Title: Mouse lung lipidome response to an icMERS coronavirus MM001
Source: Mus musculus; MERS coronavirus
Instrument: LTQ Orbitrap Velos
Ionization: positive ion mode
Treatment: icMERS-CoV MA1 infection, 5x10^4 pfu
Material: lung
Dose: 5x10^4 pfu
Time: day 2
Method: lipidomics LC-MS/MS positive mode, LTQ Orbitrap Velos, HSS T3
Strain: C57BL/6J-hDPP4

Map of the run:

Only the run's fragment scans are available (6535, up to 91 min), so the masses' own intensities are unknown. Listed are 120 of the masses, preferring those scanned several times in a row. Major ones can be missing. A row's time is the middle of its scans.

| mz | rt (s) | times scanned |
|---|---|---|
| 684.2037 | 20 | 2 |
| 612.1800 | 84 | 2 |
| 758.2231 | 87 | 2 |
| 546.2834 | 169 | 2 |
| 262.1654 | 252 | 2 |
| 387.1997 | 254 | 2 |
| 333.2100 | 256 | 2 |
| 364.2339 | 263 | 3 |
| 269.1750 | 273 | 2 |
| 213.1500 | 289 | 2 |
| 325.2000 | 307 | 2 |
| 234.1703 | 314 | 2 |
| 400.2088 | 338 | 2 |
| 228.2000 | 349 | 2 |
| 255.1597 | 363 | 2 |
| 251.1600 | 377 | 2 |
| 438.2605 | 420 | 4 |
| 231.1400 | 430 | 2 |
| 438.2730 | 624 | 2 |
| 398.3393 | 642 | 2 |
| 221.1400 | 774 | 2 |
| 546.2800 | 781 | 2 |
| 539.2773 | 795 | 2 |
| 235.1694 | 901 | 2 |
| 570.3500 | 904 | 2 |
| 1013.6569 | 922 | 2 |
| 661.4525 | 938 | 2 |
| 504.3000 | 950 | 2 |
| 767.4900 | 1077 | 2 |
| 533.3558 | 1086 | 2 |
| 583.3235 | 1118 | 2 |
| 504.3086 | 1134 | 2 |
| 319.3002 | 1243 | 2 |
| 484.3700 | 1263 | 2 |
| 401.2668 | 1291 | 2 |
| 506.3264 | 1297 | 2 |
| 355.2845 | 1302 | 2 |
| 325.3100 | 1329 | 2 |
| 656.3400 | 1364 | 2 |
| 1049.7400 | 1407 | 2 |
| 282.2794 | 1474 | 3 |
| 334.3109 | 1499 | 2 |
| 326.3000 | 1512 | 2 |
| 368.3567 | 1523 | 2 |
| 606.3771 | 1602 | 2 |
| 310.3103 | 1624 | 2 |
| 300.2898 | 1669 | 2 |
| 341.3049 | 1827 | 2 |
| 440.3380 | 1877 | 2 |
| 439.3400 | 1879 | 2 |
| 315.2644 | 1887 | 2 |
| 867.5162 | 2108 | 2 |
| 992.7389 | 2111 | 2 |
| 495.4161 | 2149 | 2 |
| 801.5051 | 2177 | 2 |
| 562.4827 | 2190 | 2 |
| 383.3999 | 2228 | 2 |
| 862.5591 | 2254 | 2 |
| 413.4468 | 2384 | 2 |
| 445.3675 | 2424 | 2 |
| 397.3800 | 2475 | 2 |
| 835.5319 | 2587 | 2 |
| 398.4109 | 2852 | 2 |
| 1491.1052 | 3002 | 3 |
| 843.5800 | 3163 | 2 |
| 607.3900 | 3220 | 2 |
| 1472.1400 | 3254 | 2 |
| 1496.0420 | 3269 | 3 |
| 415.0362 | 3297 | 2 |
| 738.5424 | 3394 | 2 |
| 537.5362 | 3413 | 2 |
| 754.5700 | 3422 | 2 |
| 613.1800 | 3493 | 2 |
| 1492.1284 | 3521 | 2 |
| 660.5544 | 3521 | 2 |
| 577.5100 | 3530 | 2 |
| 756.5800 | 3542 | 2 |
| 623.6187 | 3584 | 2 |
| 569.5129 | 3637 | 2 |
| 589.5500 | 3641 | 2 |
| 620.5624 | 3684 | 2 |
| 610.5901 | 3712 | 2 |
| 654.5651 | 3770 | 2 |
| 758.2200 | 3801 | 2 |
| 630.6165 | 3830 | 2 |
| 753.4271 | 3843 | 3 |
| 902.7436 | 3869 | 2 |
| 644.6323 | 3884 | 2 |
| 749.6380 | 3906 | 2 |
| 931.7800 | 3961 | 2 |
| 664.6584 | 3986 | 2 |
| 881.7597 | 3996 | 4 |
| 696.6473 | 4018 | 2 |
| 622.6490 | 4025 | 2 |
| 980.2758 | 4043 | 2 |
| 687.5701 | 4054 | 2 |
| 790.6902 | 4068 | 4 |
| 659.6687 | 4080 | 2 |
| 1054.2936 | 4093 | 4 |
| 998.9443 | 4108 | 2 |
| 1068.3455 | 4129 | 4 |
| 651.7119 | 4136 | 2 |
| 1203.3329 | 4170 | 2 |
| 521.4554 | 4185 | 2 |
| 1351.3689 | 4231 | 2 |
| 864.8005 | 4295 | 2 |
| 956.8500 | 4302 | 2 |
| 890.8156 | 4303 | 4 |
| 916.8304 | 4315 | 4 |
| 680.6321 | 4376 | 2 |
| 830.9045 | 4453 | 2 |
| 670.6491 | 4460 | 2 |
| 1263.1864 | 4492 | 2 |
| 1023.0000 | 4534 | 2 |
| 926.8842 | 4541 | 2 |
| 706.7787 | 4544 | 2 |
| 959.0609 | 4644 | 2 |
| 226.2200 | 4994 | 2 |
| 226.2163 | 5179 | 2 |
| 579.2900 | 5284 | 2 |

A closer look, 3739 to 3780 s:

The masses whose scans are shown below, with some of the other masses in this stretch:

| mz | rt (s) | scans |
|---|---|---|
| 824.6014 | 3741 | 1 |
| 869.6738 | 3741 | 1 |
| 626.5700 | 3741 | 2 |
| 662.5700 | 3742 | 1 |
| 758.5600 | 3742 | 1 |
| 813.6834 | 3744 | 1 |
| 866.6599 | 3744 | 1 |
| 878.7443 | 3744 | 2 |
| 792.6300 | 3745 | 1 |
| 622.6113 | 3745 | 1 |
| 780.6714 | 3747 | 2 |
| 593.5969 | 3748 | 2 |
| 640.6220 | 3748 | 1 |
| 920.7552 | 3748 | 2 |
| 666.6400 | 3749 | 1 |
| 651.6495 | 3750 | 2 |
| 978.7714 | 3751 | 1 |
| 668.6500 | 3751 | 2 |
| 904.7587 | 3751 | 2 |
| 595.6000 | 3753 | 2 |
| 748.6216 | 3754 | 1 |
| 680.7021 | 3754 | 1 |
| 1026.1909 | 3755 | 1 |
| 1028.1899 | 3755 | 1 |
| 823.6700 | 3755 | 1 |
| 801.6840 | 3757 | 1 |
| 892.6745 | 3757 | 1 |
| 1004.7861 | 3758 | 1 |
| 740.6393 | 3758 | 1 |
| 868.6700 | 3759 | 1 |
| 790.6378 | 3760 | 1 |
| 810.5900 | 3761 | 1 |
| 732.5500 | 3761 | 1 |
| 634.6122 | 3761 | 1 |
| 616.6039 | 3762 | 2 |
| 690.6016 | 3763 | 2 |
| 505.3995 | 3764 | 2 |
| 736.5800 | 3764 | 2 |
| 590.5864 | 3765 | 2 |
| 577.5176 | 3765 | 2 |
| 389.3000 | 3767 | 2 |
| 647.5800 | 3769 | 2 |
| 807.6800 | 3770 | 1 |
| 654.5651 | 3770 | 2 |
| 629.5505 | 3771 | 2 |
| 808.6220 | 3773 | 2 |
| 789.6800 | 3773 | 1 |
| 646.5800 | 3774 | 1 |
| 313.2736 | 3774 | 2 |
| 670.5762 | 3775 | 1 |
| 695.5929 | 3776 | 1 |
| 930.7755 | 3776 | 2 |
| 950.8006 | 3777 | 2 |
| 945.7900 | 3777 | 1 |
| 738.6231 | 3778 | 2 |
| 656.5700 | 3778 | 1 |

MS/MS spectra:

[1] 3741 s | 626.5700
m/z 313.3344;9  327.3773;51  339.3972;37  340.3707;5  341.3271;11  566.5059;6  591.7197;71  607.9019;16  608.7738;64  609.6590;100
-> Best ion formula, uncertain: C38H76NO5+.

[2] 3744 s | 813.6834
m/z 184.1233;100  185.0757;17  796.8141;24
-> Probably SM 42:2;O2, C47H93N2O6P, as [M+H]+. Another ion of the same compound would help confirm this.

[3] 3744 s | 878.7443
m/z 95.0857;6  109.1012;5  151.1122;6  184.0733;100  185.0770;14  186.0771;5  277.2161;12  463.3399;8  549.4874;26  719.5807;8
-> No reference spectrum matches. No formula scored well. Low-mass fragments fit 109.1012 C8H13+, 95.0857 C7H11+.

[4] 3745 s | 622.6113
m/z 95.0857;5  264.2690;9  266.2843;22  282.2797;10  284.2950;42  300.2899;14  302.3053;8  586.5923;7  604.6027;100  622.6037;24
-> Ion formula C40H80NO3+; adduct and structure open. Class: Sphingolipids.

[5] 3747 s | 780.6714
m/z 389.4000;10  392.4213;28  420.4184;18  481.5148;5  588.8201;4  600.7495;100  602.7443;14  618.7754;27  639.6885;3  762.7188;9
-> Ion formula C47H90NO7+; adduct and structure open. This scan alone may not settle the call. Much of the strong signal is not assigned to this ion.

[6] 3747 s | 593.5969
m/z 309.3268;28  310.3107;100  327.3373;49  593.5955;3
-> Likely CCCCCCCCCCCCCCCCCC(=O)NCCNC(=O)CCCCCCCCCCCCCCCCC or a close isomer (C38H76N2O2, [M+H]+). Class: Fatty Acyls.

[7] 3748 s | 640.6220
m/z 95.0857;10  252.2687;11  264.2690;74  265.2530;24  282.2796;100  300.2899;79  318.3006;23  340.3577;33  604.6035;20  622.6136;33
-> Probably Cer 40:0;O3, C40H81NO4, as [M+H]+.

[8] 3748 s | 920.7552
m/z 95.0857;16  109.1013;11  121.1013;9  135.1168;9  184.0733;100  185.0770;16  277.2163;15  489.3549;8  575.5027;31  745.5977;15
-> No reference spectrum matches. No formula scored well. Low-mass fragments fit 135.1168 C10H15+, 121.1013 C9H13+, 109.1013 C8H13+, 95.0857 C7H11+.

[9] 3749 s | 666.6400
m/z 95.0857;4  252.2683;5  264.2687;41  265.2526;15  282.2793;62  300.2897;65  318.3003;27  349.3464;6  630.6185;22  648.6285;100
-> Likely formula C42H83NO4 ([M+H]+, ion C42H84NO4+).

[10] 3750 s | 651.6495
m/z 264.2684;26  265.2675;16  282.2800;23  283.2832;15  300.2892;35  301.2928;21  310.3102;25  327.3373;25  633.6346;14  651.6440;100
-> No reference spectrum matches. No formula scored well.

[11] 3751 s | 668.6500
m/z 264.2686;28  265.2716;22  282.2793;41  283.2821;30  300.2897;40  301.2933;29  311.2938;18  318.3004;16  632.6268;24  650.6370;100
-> Best ion formula, uncertain: C42H86NO4+.

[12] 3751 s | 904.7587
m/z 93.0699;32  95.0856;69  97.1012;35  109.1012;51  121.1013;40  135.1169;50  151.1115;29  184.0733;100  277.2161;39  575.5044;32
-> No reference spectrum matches. No formula scored well. Low-mass fragments fit 135.1169 C10H15+, 121.1013 C9H13+, 109.1012 C8H13+, 97.1012 C7H13+, 95.0856 C7H11+.

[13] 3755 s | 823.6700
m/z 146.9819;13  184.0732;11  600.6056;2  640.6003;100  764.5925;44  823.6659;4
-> Likely formula C46H93N2O6P ([M+Na]+, ion C46H93N2NaO6P+). Class: Sphingolipids.

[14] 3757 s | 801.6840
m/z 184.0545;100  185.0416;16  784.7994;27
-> Comes out with scan 13, and together they fit one molecule, C46H93N2O6P, as [M+Na]+ there and [M+H]+ here. The ion is then C46H94N2O6P+.

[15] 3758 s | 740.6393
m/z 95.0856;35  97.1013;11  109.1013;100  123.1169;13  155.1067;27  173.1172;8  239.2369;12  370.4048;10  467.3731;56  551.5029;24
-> Best ion formula, uncertain: C44H86NO7+.

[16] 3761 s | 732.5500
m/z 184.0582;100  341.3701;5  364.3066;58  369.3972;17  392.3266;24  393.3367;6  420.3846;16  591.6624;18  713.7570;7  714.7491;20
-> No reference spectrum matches. Tentative formulas, best first: C40H79NO8P+, score 0.27.

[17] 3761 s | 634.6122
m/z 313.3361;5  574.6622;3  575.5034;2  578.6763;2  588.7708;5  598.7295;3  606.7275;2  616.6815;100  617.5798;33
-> Reads as inorganic or metal-containing ion.

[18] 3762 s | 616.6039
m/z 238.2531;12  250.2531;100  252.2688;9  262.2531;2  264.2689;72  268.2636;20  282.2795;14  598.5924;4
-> Level 3: Cer 41:2;O2 | C41H79NO3 | [M+H-H2O]+.

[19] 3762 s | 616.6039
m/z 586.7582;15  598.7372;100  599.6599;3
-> Ion formula C41H78NO2+; adduct and structure open. This scan alone may not settle the call. Much of the strong signal is not assigned to this ion.

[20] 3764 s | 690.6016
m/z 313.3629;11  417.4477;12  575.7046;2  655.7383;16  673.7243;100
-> Ion formula C43H80NO5+; adduct and structure open. This scan alone may not settle the call. Much of the strong signal is not assigned to this ion.

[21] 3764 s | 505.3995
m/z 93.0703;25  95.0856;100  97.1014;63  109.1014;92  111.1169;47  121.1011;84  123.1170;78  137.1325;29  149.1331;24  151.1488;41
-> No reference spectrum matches. Tentative formulas, best first: C30H53N2O4+, score 0.41; C28H58O5P+, score 0.17; C35H53O2+, score 0.12. Low-mass fragments fit 123.1170 C9H15+, 121.1011 C9H13+, 109.1014 C8H13+, 97.1014 C7H13+, 95.0856 C7H11+.

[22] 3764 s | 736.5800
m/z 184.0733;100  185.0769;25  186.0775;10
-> A weak lead: PC O-32:0;O, C40H82NO8P, [M+H]+.

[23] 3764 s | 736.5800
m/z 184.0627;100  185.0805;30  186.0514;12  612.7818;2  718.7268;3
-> Best ion formula, uncertain: C40H83NO8P+. This scan alone may not settle the call. Much of the strong signal is not assigned to this ion.

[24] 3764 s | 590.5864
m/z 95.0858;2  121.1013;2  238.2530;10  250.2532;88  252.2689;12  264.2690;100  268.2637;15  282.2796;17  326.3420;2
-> Cer 39:1;O2, C39H77NO3, [M+H-H2O]+; ceramide by its class-specific fragments.

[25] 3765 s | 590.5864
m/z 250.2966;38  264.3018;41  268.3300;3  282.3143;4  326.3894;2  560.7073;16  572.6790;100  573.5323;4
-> Ion formula C39H76NO2+; adduct and structure open. This scan alone may not settle the call. Much of the strong signal is not assigned to this ion.

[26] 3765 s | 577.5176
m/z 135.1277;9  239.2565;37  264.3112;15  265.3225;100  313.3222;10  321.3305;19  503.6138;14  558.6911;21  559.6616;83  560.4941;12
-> Ion formula C37H69O4+; adduct and structure open. This scan alone may not settle the call.

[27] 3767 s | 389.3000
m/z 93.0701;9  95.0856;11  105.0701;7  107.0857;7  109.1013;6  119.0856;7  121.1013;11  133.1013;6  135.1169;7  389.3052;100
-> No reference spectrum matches. Tentative formulas, best first: C20H41N2O5+, score 0.22. Low-mass fragments fit 121.1013 C9H13+, 107.0857 C8H11+, 105.0701 C8H9+, 95.0856 C7H11+, 93.0701 C7H9+.

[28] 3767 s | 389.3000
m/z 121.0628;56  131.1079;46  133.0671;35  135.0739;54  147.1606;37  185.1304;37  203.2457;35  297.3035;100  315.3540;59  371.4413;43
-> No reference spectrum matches. No formula scored well. Low-mass fragments fit 147.1606 C6H19N4+, 131.1079 C7H15O2+.

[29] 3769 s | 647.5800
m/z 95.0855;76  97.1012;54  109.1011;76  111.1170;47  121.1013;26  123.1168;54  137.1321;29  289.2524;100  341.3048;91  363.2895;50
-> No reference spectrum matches. Tentative formulas, best first: C38H79O7+, score 0.36. Low-mass fragments fit 123.1168 C9H15+, 111.1170 C8H15+, 109.1011 C8H13+, 97.1012 C7H13+, 95.0855 C7H11+.

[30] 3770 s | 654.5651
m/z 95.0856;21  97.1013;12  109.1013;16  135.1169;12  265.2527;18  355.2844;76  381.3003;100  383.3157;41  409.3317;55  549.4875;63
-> triacylglycerol; TG 36:1; C39H72O6; [M+NH4]+.

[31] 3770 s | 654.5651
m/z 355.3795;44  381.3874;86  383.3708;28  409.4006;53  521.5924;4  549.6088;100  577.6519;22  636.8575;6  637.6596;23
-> Ion formula C39H76NO6+; adduct and structure open. This scan alone may not settle the call. Much of the strong signal is not assigned to this ion.

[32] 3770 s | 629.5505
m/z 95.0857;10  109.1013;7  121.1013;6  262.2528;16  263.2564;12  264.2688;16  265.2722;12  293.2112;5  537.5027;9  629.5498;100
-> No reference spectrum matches. No formula scored well. Low-mass fragments fit 121.1013 C9H13+, 109.1013 C8H13+, 95.0857 C7H11+.

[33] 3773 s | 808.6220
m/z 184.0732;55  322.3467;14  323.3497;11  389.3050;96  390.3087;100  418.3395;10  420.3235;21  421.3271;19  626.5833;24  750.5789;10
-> Ion formula C47H87NO7P+; adduct and structure open. Class: Glycerophospholipids.

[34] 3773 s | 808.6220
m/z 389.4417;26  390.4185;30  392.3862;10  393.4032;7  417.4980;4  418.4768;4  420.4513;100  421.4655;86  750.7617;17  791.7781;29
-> Ion formula C47H87NO7P+; adduct and structure open. This scan alone may not settle the call. Much of the strong signal is not assigned to this ion.

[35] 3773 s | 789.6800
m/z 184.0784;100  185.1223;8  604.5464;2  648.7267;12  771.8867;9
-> Best ion formula, uncertain: C45H94N2O6P+. Much of the strong signal is not assigned to this ion.

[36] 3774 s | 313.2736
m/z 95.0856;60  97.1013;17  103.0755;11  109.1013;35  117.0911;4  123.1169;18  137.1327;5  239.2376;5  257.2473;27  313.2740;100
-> Probably MG 16:0, C19H38O4, as [M+H-H2O]+.

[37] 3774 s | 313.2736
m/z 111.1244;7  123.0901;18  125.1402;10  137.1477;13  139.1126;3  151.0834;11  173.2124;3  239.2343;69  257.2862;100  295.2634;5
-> Best ion formula, uncertain: C19H37O3+.

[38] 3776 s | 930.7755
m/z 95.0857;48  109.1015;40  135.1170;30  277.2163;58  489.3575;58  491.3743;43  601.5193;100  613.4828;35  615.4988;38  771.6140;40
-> Ion formula C57H104NO8+; adduct and structure open. Class: Glycerolipids.

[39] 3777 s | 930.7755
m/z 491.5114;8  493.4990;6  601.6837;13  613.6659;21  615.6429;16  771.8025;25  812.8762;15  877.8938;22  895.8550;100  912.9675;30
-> Best ion formula, uncertain: C57H104NO8+. Much of the strong signal is not assigned to this ion.

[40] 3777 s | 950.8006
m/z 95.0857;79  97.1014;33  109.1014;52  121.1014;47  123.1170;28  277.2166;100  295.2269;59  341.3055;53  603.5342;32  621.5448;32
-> Best ion formula, uncertain: C57H108NO9+.

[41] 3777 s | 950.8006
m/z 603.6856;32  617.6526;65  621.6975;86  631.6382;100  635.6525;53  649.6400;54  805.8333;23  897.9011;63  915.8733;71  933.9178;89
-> Ion formula C57H108NO9+; adduct and structure open. This scan alone may not settle the call.

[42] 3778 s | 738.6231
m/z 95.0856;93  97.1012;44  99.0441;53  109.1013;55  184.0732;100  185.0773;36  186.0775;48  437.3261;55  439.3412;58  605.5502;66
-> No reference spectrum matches. No formula scored well. Low-mass fragments fit 109.1013 C8H13+, 97.1012 C7H13+, 95.0856 C7H11+.

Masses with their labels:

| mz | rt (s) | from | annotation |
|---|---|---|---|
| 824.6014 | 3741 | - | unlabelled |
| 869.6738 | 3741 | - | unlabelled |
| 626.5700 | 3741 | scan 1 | tentatively C38H76NO5+ |
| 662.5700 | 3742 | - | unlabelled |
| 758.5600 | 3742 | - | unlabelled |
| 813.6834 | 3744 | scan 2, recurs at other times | likely SM 42:2;O2, C47H93N2O6P [M+H]+ (perhaps background, or a peak's tail) |
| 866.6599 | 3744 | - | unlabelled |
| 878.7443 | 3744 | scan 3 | unlabelled |
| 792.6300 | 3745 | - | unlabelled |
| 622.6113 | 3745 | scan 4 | C40H80NO3+ |
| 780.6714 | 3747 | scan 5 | probably C47H90NO7+ (the spectrum may be mixed) |
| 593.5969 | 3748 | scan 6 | likely CCCCCCCCCCCCCCCCCC(=O)NCCNC(=O)CCCCCCCCCCCCCCCCC or an isomer, C38H76N2O2 [M+H]+, usually a lab contaminant |
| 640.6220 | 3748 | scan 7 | likely Cer 40:0;O3, C40H81NO4 [M+H]+ |
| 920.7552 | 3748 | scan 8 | unlabelled |
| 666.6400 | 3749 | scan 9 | probably C42H83NO4 [M+H]+ |
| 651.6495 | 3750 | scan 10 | unlabelled |
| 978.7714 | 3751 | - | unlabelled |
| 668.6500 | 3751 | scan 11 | tentatively C42H86NO4+ |
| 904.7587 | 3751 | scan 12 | unlabelled |
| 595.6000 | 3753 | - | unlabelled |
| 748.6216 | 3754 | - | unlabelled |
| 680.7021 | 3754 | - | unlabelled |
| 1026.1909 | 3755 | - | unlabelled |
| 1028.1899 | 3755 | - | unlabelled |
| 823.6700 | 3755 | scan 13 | probably C46H93N2O6P [M+Na]+ |
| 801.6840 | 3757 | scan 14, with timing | probably [M+H]+ of the molecule that gives 823.6700 (C46H93N2O6P) |
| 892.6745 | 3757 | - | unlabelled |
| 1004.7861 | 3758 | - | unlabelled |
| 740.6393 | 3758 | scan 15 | tentatively C44H86NO7+ |
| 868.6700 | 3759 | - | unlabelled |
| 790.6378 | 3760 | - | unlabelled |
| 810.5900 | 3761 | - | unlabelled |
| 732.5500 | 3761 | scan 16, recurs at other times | unlabelled (perhaps background, or a peak's tail) |
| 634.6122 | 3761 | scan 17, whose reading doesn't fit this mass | unlabelled |
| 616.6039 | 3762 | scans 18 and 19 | Cer 41:2;O2, C41H79NO3 [M+H-H2O]+ |
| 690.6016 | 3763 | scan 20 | probably C43H80NO5+ (the spectrum may be mixed) |
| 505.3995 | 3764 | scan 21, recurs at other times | unlabelled (perhaps background, or a peak's tail) |
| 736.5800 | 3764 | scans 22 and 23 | tentatively PC O-32:0;O, C40H82NO8P [M+H]+ |
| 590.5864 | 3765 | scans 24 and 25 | Cer 39:1;O2, C39H77NO3 [M+H-H2O]+ |
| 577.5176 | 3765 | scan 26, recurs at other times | probably C37H69O4+ (perhaps background, or a peak's tail) |
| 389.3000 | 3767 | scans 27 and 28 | unlabelled |
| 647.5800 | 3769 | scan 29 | unlabelled |
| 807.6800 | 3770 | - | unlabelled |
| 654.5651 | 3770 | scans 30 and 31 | TG 36:1, C39H72O6 [M+NH4]+ |
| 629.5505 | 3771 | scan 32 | unlabelled |
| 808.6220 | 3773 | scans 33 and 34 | C47H87NO7P+ |
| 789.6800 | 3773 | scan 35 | tentatively C45H94N2O6P+ (the spectrum may be mixed) |
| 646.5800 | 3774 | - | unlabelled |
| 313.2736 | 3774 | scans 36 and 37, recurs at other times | likely MG 16:0, C19H38O4 [M+H-H2O]+ (perhaps background, or a peak's tail) |
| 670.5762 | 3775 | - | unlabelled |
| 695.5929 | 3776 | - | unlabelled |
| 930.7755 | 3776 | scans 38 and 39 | C57H104NO8+ |
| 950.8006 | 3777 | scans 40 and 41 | tentatively C57H108NO9+ |
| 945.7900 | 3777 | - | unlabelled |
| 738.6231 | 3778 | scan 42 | unlabelled |
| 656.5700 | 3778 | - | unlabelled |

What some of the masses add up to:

- At 3755 s, 2 masses probably come from one molecule, C46H93N2O6P: 823.6700 [M+Na]+ and 801.6840 [M+H]+.